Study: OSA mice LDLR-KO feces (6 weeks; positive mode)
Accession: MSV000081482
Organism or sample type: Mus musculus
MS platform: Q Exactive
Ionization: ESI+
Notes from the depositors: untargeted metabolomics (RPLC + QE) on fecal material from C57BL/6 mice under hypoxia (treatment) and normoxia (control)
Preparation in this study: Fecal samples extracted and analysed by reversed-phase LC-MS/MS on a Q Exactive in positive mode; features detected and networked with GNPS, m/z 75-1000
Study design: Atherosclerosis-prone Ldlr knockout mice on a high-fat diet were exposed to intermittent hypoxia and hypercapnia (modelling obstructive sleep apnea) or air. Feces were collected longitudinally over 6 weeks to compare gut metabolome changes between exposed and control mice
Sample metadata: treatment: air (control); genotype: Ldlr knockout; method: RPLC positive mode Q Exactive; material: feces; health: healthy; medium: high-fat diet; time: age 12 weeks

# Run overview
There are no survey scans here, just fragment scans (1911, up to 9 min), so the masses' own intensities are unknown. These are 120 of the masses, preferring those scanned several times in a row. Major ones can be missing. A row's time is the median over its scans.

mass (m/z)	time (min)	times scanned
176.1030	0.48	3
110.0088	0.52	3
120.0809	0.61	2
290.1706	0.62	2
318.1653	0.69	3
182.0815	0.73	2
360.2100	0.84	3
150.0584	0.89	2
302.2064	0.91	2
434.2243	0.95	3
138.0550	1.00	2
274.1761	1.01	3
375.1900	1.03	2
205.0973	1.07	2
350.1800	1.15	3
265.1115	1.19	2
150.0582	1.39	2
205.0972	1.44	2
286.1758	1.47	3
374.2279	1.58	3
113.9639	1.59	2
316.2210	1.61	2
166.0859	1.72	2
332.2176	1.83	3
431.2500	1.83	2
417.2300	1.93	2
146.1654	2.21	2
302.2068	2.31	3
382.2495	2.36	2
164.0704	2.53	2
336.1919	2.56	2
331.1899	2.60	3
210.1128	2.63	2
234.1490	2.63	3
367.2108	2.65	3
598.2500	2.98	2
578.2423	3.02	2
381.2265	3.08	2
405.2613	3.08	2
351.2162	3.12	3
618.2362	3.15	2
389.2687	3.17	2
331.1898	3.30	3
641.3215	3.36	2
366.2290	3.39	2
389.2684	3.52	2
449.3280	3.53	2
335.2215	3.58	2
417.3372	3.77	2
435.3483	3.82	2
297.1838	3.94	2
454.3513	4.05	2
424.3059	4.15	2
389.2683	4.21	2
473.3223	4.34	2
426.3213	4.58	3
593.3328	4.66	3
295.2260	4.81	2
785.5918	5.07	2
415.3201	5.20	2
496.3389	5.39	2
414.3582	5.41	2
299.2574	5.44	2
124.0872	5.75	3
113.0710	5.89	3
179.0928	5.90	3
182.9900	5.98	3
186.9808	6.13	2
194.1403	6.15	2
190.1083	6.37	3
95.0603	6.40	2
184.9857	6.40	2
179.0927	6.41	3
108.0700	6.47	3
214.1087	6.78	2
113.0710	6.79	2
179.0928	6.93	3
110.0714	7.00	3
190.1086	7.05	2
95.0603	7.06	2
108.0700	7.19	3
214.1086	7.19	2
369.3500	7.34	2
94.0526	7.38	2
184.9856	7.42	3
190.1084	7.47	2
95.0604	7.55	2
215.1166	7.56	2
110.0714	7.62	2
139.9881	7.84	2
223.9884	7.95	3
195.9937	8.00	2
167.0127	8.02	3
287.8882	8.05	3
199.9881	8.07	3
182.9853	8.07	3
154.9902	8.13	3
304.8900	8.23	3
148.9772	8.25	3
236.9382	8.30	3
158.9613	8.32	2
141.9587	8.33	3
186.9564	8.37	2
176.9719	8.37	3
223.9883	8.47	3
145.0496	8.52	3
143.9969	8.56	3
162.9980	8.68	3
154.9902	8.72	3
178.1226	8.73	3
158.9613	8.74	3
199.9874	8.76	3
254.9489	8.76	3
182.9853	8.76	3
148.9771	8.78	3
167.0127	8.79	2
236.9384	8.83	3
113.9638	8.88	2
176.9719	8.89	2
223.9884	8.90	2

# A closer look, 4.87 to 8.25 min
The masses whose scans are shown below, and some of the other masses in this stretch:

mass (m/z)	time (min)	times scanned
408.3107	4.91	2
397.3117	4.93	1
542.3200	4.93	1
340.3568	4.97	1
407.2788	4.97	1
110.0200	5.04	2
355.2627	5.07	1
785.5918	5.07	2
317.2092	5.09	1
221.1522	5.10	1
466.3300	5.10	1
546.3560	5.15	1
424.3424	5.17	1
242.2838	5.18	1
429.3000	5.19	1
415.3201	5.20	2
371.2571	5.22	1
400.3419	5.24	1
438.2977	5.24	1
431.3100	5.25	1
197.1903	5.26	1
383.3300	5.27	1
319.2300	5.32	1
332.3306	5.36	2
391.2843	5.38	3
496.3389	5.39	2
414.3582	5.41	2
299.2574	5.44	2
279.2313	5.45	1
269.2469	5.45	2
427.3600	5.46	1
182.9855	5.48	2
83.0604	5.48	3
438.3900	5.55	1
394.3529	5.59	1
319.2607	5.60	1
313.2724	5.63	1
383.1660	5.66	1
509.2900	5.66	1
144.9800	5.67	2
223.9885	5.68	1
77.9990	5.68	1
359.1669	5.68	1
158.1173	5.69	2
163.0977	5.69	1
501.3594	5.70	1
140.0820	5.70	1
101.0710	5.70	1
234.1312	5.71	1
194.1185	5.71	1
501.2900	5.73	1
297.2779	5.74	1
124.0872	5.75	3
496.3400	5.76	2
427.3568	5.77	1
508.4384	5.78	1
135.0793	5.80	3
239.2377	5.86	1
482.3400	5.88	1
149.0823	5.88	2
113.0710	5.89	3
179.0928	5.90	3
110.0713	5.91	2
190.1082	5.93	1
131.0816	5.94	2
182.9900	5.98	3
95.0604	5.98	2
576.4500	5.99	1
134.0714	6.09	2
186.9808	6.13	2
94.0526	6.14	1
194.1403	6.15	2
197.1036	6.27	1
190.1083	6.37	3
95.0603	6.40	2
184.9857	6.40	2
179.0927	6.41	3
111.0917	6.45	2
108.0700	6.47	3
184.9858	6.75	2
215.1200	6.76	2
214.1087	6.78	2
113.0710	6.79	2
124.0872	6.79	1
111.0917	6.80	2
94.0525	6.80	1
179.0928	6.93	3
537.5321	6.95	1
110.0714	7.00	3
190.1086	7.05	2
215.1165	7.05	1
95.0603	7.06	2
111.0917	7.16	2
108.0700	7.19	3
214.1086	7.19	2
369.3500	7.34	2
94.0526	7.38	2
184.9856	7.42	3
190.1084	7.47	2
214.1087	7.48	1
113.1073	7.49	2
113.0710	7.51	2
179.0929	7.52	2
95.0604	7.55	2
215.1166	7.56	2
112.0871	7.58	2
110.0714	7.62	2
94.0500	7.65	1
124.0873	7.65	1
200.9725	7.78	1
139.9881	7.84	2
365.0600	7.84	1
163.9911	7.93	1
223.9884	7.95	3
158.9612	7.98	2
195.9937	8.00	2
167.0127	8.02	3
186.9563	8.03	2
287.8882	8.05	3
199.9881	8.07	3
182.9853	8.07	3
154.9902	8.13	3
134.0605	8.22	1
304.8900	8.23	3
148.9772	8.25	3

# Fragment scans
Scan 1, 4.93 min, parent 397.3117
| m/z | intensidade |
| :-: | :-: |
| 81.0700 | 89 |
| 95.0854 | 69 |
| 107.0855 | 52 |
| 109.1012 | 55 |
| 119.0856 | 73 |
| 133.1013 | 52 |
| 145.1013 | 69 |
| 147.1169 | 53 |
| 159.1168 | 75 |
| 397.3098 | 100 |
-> Composition C27H41O2+; not identified further. Confidence 1.00. Likely class: Steroids and steroid derivatives.
Fragment ions:
  397.3098 = C27H41O2+ precursor
  159.1168 = C12H15+
  147.1169 = C11H15+
  145.1013 = C11H13+
  133.1013 = C10H13+
  119.0856 = C9H11+
  109.1012 = C8H13+
  107.0855 = C8H11+
  95.0854 = C7H11+
  81.0700 = C6H9+
Candidates, with the chance of each:
  3beta,7alpha-Dihydroxy-5-cholestenoate, CC(CCCC(C)C1CCC2C3C(O)C=C4CC(O)CCC4(C)C3CCC12C)C(=O)O as [M+H-2H2O]+ 0.22
  CC(CCCC(C)C1CCC2C3C=CC4=CC(O)CCC4(C)C3CCC12C)C(=O)O as [M+H-H2O]+ 0.04
  3beta,4beta-dihydroxycholest-5-en-26-oate, CC(CCCC(C)C1CCC2C3CC=C4C(O)C(O)CCC4(C)C3CCC12C)C(=O)O as [M+H-2H2O]+ 0.04
  something else 0.70

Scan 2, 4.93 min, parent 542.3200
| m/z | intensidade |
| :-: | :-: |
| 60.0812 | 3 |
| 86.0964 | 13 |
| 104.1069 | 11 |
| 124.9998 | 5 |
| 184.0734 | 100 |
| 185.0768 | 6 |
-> Probably LPC 20:5, C28H48NO7P, as [M+H]+. Confidence 0.82.
Fragment ions:
  184.0734 = C5H15NO4P+
  124.9998 = C2H6O4P+
  104.1069 = C5H14NO+
  86.0964 = C5H12N+

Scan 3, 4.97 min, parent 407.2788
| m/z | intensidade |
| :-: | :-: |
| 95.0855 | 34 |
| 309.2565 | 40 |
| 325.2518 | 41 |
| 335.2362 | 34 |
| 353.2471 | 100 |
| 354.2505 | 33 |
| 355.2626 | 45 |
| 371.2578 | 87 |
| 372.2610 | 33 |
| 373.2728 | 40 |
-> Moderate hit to 3-alpha-7-beta-12-keto, CC(CCC(=O)O)C1CCC2C3C(O)CC4CC(O)CCC4(C)C3CC(=O)C12C; C24H38O5 as [M+H]+. The formula is firmer than the structure.
Fragment ions:
  371.2578 = C24H35O3+ loss of 2 H2O
  353.2471 = C24H33O2+ loss of 3 H2O
  335.2362 = C24H31O+
  325.2518 = C23H33O+

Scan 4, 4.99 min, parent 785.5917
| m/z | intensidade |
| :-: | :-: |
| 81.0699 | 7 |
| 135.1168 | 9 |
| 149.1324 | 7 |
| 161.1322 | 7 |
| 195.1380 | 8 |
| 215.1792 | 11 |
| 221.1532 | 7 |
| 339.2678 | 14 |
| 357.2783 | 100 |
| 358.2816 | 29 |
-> Composition C48H81O8+; not identified further. Confidence 1.00.
Fragment ions:
  357.2783 = C24H37O2+
  339.2678 = C24H35O+
  221.1532 = C14H21O2+
  215.1792 = C16H23+
  195.1380 = C12H19O2+
  161.1322 = C12H17+
  149.1324 = C11H17+
  135.1168 = C10H15+
  81.0699 = C6H9+

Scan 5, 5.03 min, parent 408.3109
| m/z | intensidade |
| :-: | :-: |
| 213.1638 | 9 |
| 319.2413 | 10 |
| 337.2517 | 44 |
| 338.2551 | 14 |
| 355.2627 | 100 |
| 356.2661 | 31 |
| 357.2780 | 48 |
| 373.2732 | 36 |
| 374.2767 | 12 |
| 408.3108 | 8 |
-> Composition C24H42NO4+; not identified further. Confidence 1.00.
Fragment ions:
  408.3108 = C24H42NO4+ precursor
  373.2732 = C24H37O3+ loss of H2O + NH3
  355.2627 = C24H35O2+ loss of 2 H2O + NH3
  337.2517 = C24H33O+
  319.2413 = C24H31+
  213.1638 = C16H21+

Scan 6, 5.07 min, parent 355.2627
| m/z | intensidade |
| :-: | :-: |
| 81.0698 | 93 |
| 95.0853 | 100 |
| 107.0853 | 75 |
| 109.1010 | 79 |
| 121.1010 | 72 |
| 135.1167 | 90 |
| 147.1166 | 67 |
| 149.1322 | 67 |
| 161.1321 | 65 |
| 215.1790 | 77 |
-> Composition C24H35O2+; not identified further. Confidence 1.00.
Fragment ions:
  215.1790 = C16H23+
  161.1321 = C12H17+
  149.1322 = C11H17+
  147.1166 = C11H15+
  135.1167 = C10H15+
  121.1010 = C9H13+
  109.1010 = C8H13+
  107.0853 = C8H11+
  95.0853 = C7H11+
  81.0698 = C6H9+

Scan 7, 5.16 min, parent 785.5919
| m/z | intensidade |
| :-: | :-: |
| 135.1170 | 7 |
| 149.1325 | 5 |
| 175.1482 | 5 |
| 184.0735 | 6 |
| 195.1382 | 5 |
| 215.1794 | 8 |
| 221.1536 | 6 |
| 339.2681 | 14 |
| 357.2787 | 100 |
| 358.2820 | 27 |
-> Composition C48H81O8+; not identified further. Confidence 1.00. Likely class: Steroids and steroid derivatives.
Fragment ions:
  357.2787 = C24H37O2+
  339.2681 = C24H35O+
  221.1536 = C14H21O2+
  215.1794 = C16H23+
  195.1382 = C12H19O2+
  175.1482 = C13H19+
  149.1325 = C11H17+
  135.1170 = C10H15+

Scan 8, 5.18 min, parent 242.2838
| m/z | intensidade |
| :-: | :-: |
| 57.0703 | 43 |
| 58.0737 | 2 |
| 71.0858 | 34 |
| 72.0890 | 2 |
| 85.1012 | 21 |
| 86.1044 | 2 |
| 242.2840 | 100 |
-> Composition C16H36N+; not identified further. Confidence 1.00.
Fragment ions:
  242.2840 = C16H36N+ precursor
  85.1012 = C6H13+
  71.0858 = C5H11+
  57.0703 = C4H9+

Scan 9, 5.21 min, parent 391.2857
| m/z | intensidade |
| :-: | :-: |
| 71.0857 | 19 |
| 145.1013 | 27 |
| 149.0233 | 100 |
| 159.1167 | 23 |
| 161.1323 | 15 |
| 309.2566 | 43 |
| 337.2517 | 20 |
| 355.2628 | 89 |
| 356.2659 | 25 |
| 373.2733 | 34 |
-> Composition C24H39O4+; not identified further. May be an in-source fragment. Confidence 1.00.
Fragment ions:
  373.2733 = C24H37O3+ loss of H2O
  355.2628 = C24H35O2+ loss of 2 H2O
  337.2517 = C24H33O+ loss of 3 H2O
  309.2566 = C23H33+
  161.1323 = C12H17+
  159.1167 = C12H15+
  149.0233 = C8H5O3+
  145.1013 = C11H13+
  71.0857 = C5H11+

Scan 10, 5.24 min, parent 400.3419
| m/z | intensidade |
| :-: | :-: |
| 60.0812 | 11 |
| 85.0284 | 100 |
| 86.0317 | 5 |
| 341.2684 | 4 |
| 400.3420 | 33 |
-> Composition C23H46NO4+; not identified further. Confidence 1.00.
Fragment ions:
  400.3420 = C23H46NO4+ precursor
  341.2684 = C20H37O4+ loss of C3H9N
  85.0284 = C4H5O2+
  60.0812 = C3H10N+

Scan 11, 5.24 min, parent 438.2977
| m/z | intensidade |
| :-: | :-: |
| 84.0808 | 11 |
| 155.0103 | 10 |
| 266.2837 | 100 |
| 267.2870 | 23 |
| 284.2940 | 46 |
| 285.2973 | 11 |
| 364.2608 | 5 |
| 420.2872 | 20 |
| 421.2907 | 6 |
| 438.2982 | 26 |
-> Level 3: C21H44NO6P | [M+H]+ | LPE O-16:1 or isomer. The chain is known only by its carbons and double bonds.
Fragment ions:
  438.2982 = C21H45NO6P+ precursor
  420.2872 = C21H43NO5P+ loss of H2O
  364.2608 = C18H39NO4P+ loss of C3H6O2
  284.2940 = C18H38NO+
  266.2837 = C18H36N+
  155.0103 = C3H8O5P+
  84.0808 = C5H10N+

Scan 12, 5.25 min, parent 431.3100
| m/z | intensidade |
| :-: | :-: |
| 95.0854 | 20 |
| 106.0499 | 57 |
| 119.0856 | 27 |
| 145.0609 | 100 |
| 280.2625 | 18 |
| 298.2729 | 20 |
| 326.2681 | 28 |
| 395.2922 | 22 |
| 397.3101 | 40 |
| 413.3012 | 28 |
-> Likely formula C22H42N2O6 ([M+H]+, ion C22H43N2O6+). Confidence 1.00.
Fragment ions:
  413.3012 = C22H41N2O5+ loss of H2O
  395.2922 = C22H39N2O4+ loss of 2 H2O
  326.2681 = C19H36NO3+
  298.2729 = C18H36NO2+
  280.2625 = C18H34NO+
  145.0609 = C5H9N2O3+
  119.0856 = C9H11+
  106.0499 = C3H8NO3+
  95.0854 = C7H11+
Candidates for C22H42N2O6 [M+H]+, with the chance of each:
  N-3-hydroxy-13-methyl-hexadecanoyl glycyl-serine, CC(C)CCCCCCCCCCCC(O)CC(=O)NCC(=O)NC(CO)C(=O)O 0.17
  CCCCCCCCCCCCCCC(O)CC(=O)NCC(=O)NC(CO)C(=O)O (in silico) 0.03
  something else 0.80

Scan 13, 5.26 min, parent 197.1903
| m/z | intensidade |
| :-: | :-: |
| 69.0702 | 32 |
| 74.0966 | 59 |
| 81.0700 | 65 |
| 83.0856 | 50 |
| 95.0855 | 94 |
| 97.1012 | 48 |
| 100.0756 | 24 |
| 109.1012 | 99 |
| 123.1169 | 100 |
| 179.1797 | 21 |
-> Composition C13H25O+; not identified further. Confidence 0.92.
Fragment ions:
  179.1797 = C13H23+ loss of H2O
  123.1169 = C9H15+ loss of C4H10O
  109.1012 = C8H13+ loss of C5H12O
  97.1012 = C7H13+
  95.0855 = C7H11+
  83.0856 = C6H11+
  81.0700 = C6H9+
  69.0702 = C5H9+

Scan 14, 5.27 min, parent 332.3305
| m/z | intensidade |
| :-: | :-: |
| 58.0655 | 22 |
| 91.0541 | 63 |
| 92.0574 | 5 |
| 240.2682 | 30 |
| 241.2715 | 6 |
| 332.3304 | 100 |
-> Benzyl-dimethyl-tetradecylammonium, CCCCCCCCCCCCCC[N+](C)(C)Cc1ccccc1 or a close isomer (C23H42N, [M]+). Confidence 0.97.
Fragment ions:
  332.3304 = C23H42N+ precursor
  240.2682 = C16H34N+ loss of C7H8
  91.0541 = C7H7+
  58.0655 = C3H8N+

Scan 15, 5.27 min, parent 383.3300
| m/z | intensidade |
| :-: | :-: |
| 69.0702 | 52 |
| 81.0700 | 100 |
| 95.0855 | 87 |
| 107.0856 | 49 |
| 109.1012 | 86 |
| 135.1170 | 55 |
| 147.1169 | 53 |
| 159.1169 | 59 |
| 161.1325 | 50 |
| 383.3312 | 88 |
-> Composition C27H43O+; not identified further. Confidence 0.98.
Fragment ions:
  383.3312 = C27H43O+ precursor
  161.1325 = C12H17+
  159.1169 = C12H15+
  147.1169 = C11H15+
  135.1170 = C10H15+
  109.1012 = C8H13+
  107.0856 = C8H11+
  95.0855 = C7H11+
  81.0700 = C6H9+
  69.0702 = C5H9+
Candidates, with the chance of each:
  CC(CCCC(C)C1CCC2C3CC=C4CC(O)CCC4(C)C3CCC12C)COO as [M+H-2H2O]+ 0.06
  24-oxocholesterol (LMST01010133), CC(C)C(=O)CCC(C)C1CCC2C3CC=C4CC(O)CCC4(C)C3CCC12C as [M+H-H2O]+ 0.06
  zymosterone, CC(C)=CCCC(C)C1CCC2C3=C(CCC21C)C1(C)CCC(=O)CC1CC3 as [M+H]+ 0.05
  Dihydroxycholesterol, CC(CCCC(C)C1CCC2C3CC=C4CC(O)CCC4(C)C3CCC12C)C(O)O as [M+H-2H2O]+ 0.04
  CC(C)C(CCC(C)C1CCC2C3CC=C4CC(O)CCC4(C)C3CCC12C)OO as [M+H-2H2O]+ (in silico) 0.03
  something else 0.76

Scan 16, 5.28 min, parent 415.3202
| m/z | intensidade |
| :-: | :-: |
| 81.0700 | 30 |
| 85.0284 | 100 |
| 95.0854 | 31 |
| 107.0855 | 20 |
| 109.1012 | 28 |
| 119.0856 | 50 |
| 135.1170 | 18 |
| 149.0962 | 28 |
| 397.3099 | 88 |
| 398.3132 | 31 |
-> Composition C27H43O3+; not identified further. Confidence 1.00.
Fragment ions:
  397.3099 = C27H41O2+ loss of H2O
  149.0962 = C10H13O+
  135.1170 = C10H15+
  119.0856 = C9H11+
  109.1012 = C8H13+
  107.0855 = C8H11+
  95.0854 = C7H11+
  85.0284 = C4H5O2+
  81.0700 = C6H9+

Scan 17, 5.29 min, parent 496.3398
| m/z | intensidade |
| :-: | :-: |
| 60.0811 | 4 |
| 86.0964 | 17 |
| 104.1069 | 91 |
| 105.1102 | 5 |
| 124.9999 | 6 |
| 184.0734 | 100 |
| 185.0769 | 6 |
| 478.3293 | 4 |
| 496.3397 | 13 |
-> lysophosphatidylcholine; LPC 16:0; C24H50NO7P; [M+H]+. The spectrum gives chain length, not branching or attachment site.
Fragment ions:
  496.3397 = C24H51NO7P+ precursor
  478.3293 = C24H49NO6P+ loss of H2O
  184.0734 = C5H15NO4P+
  124.9999 = C2H6O4P+
  104.1069 = C5H14NO+
  86.0964 = C5H12N+
  60.0811 = C3H10N+

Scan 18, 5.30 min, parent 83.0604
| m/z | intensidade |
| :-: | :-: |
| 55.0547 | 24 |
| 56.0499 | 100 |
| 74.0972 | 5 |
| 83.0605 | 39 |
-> Likely formula C4H6N2 ([M+H]+, ion C4H7N2+). Confidence 0.95.
Fragment ions:
  83.0605 = C4H7N2+ precursor
  56.0499 = C3H6N+ loss of HCN
Candidates for C4H6N2 [M+H]+, with the chance of each:
  Fomepizole, Cc1cn[nH]c1 0.34
  4-methylimidazole, Cc1cnc[nH]1 0.06
  something else 0.60

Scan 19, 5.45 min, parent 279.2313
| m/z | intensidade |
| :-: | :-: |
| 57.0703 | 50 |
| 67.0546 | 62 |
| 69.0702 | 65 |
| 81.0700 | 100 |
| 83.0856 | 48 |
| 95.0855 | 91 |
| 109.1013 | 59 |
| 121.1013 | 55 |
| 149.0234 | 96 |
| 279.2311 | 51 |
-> Composition C18H31O2+; not identified further. Confidence 1.00. Likely class: Fatty Acyls.
Fragment ions:
  279.2311 = C18H31O2+ precursor
  121.1013 = C9H13+
  109.1013 = C8H13+
  95.0855 = C7H11+
  83.0856 = C6H11+
  81.0700 = C6H9+
  69.0702 = C5H9+
  67.0546 = C5H7+
  57.0703 = C4H9+

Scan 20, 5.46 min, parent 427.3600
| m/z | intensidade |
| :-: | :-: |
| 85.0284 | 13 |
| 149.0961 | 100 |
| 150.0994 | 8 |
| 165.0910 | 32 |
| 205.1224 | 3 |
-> Composition C29H47O2+; not identified further. Confidence 0.99.
Fragment ions:
  165.0910 = C10H13O2+
  149.0961 = C10H13O+
  85.0284 = C4H5O2+
Candidates for C29H46O2 [M+H]+, with the chance of each:
  CC(C)=CCCC(C)=CCCC(C)CCCC1(C)CCc2c(C)c(O)c(C)c(C)c2O1 0.40
  CC(C)=CCCC(C)=CCCC(C)=CCCC(C)CCc1c(C)c(O)c(C)c(C)c1O 0.14
  something else 0.46

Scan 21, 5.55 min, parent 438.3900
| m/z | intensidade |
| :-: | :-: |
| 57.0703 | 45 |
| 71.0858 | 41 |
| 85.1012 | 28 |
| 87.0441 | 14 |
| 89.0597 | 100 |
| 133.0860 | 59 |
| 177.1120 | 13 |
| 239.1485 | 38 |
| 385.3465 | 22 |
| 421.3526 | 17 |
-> Fragments with one fitting formula: 89.0597 C4H9O2+, 87.0441 C4H7O2+, 85.1012 C6H13+, 71.0858 C5H11+, 57.0703 C4H9+.

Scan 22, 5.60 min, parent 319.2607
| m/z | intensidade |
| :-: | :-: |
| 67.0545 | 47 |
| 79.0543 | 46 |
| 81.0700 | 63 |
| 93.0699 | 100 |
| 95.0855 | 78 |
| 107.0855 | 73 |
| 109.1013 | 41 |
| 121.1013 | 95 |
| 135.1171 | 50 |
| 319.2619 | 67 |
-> Tentatively the lipid FA 20:3;O methyl ester (C21H36O3, [M+H-H2O]+). Confidence 0.73.
Fragment ions:
  319.2619 = C21H35O2+ precursor
  135.1171 = C10H15+
  121.1013 = C9H13+
  109.1013 = C8H13+
  107.0855 = C8H11+
  95.0855 = C7H11+
  93.0699 = C7H9+
  81.0700 = C6H9+
  79.0543 = C6H7+
  67.0545 = C5H7+

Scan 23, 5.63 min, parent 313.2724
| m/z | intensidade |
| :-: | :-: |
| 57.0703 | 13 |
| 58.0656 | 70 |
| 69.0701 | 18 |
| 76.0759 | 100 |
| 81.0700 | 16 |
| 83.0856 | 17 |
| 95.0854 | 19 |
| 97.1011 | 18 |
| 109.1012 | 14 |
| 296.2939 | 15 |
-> Composition C19H37O3+; not identified further. Some main peaks are unassigned, so the spectrum may be mixed.

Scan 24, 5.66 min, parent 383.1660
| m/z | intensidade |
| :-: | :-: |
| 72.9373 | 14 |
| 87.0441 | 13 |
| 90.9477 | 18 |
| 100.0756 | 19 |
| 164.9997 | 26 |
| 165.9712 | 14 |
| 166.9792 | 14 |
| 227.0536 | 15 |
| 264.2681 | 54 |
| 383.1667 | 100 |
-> Reads as iron adduct ion (FeC14H35N2O4S+). Confidence 0.77.

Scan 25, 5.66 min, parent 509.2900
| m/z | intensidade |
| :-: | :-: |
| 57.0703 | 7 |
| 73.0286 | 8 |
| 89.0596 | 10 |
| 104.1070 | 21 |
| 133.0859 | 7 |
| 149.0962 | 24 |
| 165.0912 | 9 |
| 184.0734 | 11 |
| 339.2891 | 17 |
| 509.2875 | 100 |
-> Fragments with one fitting formula: 104.1070 C5H14NO+, 89.0596 C4H9O2+, 73.0286 C3H5O2+, 57.0703 C4H9+.

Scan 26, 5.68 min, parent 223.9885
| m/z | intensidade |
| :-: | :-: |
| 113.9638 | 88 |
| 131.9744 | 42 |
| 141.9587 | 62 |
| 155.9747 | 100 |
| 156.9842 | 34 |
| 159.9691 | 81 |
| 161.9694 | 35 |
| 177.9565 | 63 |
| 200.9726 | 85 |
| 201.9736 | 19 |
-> Likely inorganic or metal-containing ion. Confidence 0.80.

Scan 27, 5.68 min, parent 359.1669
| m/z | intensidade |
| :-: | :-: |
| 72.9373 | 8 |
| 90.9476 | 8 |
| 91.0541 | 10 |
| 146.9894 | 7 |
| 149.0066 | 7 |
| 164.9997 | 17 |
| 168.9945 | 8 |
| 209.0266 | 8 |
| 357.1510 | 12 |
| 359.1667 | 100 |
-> Reads as iron adduct ion (FeC17H34NOCl+). A better scan would help confirm this. Confidence 0.77.

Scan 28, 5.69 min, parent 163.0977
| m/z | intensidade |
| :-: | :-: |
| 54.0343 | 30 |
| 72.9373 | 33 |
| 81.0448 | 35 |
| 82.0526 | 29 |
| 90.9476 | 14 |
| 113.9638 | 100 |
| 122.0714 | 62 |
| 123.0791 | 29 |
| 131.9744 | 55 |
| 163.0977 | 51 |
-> Composition C8H11N4+; not identified further. Confidence 0.95.
Fragment ions:
  163.0977 = C8H11N4+ precursor
  123.0791 = C6H9N3+•
  122.0714 = C6H8N3+ loss of C2H3N
  81.0448 = C4H5N2+ loss of C4H6N2
  54.0343 = C3H4N+

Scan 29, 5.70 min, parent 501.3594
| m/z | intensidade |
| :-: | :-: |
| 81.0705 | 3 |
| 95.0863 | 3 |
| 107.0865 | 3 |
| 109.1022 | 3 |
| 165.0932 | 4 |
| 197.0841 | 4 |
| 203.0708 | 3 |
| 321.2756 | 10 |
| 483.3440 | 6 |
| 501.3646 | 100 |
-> Fragments with one fitting formula: 109.1022 C8H13+, 107.0865 C8H11+, 95.0863 C7H11+, 81.0705 C6H9+.

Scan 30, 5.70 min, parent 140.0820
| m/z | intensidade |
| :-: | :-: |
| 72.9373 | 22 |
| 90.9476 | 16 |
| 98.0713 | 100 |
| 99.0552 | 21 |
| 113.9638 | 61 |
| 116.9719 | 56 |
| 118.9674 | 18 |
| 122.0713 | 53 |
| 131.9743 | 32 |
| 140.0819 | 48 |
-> Likely formula C6H9N3O ([M+H]+, ion C6H10N3O+).

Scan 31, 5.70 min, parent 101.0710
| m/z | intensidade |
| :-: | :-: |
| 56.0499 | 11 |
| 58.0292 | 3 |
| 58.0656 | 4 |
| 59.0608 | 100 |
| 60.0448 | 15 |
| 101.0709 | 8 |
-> Likely formula C4H8N2O ([M+H]+, ion C4H9N2O+). Confidence 0.81.
Fragment ions:
  101.0709 = C4H9N2O+ precursor
  60.0448 = C2H6NO+ loss of C2H3N
  59.0608 = C2H7N2+ loss of C2H2O
  56.0499 = C3H6N+ loss of CH3NO

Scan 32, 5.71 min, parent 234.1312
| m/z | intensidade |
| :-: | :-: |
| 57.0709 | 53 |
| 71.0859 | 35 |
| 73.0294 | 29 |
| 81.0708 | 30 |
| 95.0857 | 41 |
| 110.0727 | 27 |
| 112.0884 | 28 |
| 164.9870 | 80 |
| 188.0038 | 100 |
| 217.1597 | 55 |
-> Fragments with one fitting formula: 95.0857 C7H11+, 81.0708 C6H9+, 71.0859 C5H11+, 57.0709 C4H9+.

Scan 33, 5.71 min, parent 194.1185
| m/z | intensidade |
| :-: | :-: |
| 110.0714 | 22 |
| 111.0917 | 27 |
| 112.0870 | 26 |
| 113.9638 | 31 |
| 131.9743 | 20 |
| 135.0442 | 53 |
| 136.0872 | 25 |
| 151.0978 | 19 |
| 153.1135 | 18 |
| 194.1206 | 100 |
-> Neutral losses: C3H9N to 135.0442.

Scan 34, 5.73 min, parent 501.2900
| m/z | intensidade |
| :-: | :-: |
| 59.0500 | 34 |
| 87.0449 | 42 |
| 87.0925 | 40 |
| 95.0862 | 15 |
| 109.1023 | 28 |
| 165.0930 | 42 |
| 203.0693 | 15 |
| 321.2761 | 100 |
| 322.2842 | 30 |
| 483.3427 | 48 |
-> Fragments with one fitting formula: 95.0862 C7H11+, 87.0925 C4H11N2+, 87.0449 C4H7O2+, 59.0500 C3H7O+.

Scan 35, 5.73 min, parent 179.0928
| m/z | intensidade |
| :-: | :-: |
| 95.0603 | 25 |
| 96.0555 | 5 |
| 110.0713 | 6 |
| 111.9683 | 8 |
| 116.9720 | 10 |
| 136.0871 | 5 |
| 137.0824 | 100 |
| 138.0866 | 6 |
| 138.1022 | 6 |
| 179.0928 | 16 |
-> Likely formula C8H10N4O ([M+H]+, ion C8H11N4O+). Confidence 0.84.
Fragment ions:
  179.0928 = C8H11N4O+ precursor
  137.0824 = C6H9N4+ loss of C2H2O
  136.0871 = C7H10N3+ loss of HNCO
  110.0713 = C5H8N3+ loss of C3H3NO
  96.0555 = C4H6N3+ loss of C4H5NO
  95.0603 = C5H7N2+ loss of C3H4N2O

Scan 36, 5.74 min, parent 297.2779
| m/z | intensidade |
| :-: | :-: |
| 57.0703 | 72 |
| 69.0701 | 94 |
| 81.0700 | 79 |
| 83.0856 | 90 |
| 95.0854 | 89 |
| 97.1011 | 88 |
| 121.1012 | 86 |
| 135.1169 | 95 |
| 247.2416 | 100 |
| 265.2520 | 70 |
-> Tentatively the lipid FA 18:1 methyl ester (C19H36O2, [M+H]+). Confidence 0.65.
Fragment ions:
  265.2520 = C18H33O+ loss of CH4O
  247.2416 = C18H31+
  135.1169 = C10H15+
  121.1012 = C9H13+
  97.1011 = C7H13+
  95.0854 = C7H11+
  83.0856 = C6H11+
  81.0700 = C6H9+
  69.0701 = C5H9+
  57.0703 = C4H9+

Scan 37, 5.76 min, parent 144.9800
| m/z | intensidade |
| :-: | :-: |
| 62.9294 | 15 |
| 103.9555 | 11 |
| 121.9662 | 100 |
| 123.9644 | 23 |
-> Likely inorganic or metal-containing ion. Confidence 0.80.

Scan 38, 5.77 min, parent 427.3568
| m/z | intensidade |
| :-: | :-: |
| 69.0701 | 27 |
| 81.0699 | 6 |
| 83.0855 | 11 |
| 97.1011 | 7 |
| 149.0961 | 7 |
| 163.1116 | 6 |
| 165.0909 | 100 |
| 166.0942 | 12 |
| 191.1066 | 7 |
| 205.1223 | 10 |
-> Likely formula C29H46O2 ([M+H]+, ion C29H47O2+). Confidence 0.84.
Fragment ions:
  205.1223 = C13H17O2+
  191.1066 = C12H15O2+
  165.0909 = C10H13O2+
  163.1116 = C11H15O+
  149.0961 = C10H13O+
  97.1011 = C7H13+
  83.0855 = C6H11+
  81.0699 = C6H9+
  69.0701 = C5H9+
Candidates for C29H46O2 [M+H]+, with the chance of each:
  CC(C)=CCCC(C)=CCCC(C)CCCC1(C)CCc2c(C)c(O)c(C)c(C)c2O1 0.49
  something else 0.51

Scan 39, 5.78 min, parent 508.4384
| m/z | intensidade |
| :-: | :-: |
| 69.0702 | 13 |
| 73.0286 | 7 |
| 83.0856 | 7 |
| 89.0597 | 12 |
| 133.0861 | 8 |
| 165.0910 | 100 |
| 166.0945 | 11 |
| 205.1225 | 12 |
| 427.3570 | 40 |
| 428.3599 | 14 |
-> Ion formula probably C31H58NO4+. Confidence 0.58.
Fragment ions:
  427.3570 = C29H47O2+
  205.1225 = C13H17O2+
  165.0910 = C10H13O2+
  83.0856 = C6H11+
  73.0286 = C3H5O2+
  69.0702 = C5H9+

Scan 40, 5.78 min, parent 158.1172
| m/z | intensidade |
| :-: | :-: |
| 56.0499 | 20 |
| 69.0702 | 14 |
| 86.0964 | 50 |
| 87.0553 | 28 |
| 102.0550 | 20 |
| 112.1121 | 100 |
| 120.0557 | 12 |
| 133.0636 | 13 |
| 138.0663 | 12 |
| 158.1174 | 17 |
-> Likely formula C8H15NO2 ([M+H]+, ion C8H16NO2+). Confidence 0.85.
Fragment ions:
  158.1174 = C8H16NO2+ precursor
  112.1121 = C7H14N+ loss of CH2O2
  102.0550 = C4H8NO2+ loss of C4H8
  86.0964 = C5H12N+ loss of C3H4O2
  69.0702 = C5H9+ loss of C3H7NO2
  56.0499 = C3H6N+
Candidates for C8H15NO2 [M+H]+, with the chance of each:
  2-methyl-4-(2-methylpropyl)-1,3-oxazolidin-5-one, CC(C)CC1NC(C)OC1=O 0.19
  something else 0.81

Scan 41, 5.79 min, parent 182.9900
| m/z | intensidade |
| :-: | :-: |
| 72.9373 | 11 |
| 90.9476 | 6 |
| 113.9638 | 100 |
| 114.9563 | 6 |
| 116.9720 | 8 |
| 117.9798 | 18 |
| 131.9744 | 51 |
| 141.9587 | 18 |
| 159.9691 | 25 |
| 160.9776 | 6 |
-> Likely inorganic or metal-containing ion. Confidence 0.80.

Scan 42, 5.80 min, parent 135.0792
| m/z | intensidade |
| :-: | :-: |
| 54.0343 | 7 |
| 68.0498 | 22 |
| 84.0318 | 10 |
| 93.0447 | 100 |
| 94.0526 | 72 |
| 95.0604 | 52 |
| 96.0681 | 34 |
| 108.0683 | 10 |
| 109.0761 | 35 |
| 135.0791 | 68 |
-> Neutral losses: HCN to 108.0683. Fragments with one fitting formula: 95.0604 C5H7N2+, 93.0447 C5H5N2+, 68.0498 C4H6N+.

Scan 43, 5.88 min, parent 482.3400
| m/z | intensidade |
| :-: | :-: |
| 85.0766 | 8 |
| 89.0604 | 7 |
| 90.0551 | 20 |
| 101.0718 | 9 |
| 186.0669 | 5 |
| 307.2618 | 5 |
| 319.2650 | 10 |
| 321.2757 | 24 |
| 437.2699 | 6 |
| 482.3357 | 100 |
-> Fragments with one fitting formula: 101.0718 C4H9N2O+, 90.0551 C3H8NO2+, 89.0604 C4H9O2+, 85.0766 C4H9N2+.

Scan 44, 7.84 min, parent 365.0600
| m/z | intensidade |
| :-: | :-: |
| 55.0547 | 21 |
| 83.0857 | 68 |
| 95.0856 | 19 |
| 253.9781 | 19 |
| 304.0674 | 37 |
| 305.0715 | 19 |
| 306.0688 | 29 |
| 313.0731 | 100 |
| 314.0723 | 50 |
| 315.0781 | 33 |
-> Fragments with one fitting formula: 95.0856 C7H11+, 83.0857 C6H11+, 55.0547 C4H7+.

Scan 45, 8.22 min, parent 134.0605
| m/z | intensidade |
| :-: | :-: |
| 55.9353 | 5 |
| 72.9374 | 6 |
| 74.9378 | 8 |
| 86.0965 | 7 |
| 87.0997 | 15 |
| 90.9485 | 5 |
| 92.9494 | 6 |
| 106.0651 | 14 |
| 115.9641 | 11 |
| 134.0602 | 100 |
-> Ion formula probably C8H8NO+. This spectrum alone may not be enough to confirm it.

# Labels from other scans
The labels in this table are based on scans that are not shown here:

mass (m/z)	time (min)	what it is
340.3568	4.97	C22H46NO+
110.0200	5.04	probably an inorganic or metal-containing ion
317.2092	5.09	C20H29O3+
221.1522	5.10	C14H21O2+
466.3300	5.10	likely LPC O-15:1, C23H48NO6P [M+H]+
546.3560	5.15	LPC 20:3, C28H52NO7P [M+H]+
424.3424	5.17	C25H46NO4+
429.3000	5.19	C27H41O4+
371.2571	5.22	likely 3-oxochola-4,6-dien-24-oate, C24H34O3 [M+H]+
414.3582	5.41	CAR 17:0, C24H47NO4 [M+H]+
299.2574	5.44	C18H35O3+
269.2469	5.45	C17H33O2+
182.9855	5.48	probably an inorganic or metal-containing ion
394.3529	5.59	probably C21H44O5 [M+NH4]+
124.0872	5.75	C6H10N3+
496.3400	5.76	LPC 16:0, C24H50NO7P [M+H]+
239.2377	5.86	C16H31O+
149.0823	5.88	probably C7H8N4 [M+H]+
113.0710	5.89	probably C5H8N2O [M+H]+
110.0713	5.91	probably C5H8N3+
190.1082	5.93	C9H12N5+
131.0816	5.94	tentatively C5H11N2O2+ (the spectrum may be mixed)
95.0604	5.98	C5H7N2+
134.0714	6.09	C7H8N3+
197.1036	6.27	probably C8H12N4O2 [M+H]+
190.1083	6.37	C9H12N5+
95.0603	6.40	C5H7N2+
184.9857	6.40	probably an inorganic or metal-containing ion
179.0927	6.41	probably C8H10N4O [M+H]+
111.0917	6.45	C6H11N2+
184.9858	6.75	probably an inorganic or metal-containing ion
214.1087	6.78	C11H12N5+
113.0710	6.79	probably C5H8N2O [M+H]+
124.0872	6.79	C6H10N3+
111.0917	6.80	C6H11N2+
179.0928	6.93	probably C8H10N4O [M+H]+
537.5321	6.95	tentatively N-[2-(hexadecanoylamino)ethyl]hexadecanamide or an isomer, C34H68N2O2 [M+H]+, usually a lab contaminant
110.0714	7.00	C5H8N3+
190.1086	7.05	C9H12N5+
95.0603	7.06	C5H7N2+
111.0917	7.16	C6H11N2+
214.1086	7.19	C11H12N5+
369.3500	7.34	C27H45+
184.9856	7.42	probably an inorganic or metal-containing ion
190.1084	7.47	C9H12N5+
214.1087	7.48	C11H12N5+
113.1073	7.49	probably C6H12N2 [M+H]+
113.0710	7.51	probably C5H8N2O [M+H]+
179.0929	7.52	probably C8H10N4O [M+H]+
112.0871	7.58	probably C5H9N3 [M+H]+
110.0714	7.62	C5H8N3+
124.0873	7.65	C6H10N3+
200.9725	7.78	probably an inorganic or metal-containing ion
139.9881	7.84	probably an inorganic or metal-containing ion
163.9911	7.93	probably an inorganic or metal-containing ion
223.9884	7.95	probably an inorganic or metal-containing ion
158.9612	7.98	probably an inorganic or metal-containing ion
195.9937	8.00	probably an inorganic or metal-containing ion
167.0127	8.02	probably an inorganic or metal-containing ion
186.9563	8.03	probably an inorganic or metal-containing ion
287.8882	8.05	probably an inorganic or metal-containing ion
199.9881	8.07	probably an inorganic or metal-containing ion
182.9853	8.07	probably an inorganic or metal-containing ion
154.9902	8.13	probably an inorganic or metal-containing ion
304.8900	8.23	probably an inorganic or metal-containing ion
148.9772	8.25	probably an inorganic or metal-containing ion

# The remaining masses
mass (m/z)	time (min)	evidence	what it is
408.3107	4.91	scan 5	C24H42NO4+
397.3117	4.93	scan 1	C27H41O2+
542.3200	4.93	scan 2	likely LPC 20:5, C28H48NO7P [M+H]+
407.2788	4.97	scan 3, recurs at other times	tentatively 3-alpha-7-beta-12-keto or an isomer, C24H38O5 [M+H]+ (perhaps background, or a peak's tail)
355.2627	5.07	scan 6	C24H35O2+
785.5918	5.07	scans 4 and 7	C48H81O8+
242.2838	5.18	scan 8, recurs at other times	C16H36N+ (perhaps background, or a peak's tail)
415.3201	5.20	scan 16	C27H43O3+
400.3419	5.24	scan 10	C23H46NO4+
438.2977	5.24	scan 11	tentatively LPE O-16:1 or an isomer, C21H44NO6P [M+H]+
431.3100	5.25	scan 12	probably C22H42N2O6 [M+H]+
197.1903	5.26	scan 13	C13H25O+
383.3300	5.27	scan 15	C27H43O+
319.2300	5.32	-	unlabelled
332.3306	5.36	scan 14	Benzyl-dimethyl-tetradecylammonium or an isomer, C23H42N [M]+, usually a lab contaminant
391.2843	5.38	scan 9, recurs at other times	C24H39O4+ (perhaps background, or a peak's tail)
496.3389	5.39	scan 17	LPC 16:0, C24H50NO7P [M+H]+
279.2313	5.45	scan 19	C18H31O2+
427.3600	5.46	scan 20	C29H47O2+
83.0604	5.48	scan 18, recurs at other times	probably C4H6N2 [M+H]+ (perhaps background, or a peak's tail)
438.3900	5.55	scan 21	unlabelled
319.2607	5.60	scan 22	tentatively FA 20:3;O methyl ester, C21H36O3 [M+H-H2O]+
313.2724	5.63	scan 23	probably C19H37O3+ (the spectrum may be mixed)
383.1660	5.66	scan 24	probably an iron adduct ion
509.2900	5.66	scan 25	unlabelled
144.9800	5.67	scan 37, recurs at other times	probably an inorganic or metal-containing ion (perhaps background, or a peak's tail)
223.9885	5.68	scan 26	probably an inorganic or metal-containing ion
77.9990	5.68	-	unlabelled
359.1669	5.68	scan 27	probably an iron adduct ion
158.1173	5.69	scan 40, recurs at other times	probably C8H15NO2 [M+H]+ (perhaps background, or a peak's tail)
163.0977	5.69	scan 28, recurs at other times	C8H11N4+ (perhaps background, or a peak's tail)
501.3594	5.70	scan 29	unlabelled
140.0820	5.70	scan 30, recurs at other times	probably C6H9N3O [M+H]+ (perhaps background, or a peak's tail)
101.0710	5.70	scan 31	probably C4H8N2O [M+H]+
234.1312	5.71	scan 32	unlabelled
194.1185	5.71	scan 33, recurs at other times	unlabelled (perhaps background, or a peak's tail)
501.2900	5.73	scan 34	unlabelled
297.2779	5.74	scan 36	tentatively FA 18:1 methyl ester, C19H36O2 [M+H]+
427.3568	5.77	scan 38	probably C29H46O2 [M+H]+
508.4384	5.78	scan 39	tentatively C31H58NO4+
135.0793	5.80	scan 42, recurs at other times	unlabelled (perhaps background, or a peak's tail)
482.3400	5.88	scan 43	unlabelled
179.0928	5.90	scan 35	probably C8H10N4O [M+H]+
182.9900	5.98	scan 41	probably an inorganic or metal-containing ion
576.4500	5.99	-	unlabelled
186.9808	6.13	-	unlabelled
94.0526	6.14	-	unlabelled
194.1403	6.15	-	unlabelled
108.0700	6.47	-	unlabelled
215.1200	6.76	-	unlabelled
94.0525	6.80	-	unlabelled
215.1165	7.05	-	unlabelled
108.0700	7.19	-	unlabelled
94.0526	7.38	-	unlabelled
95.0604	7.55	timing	probably [M+H-NH3]+ of the molecule that gives 112.0871 (C5H9N3)
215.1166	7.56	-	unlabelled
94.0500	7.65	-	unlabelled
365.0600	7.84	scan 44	unlabelled
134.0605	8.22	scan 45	tentatively C8H8NO+

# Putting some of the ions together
- At 7.58 min, 2 masses probably come from one molecule, C5H9N3: 112.0871 [M+H]+ and 95.0604 [M+H-NH3]+.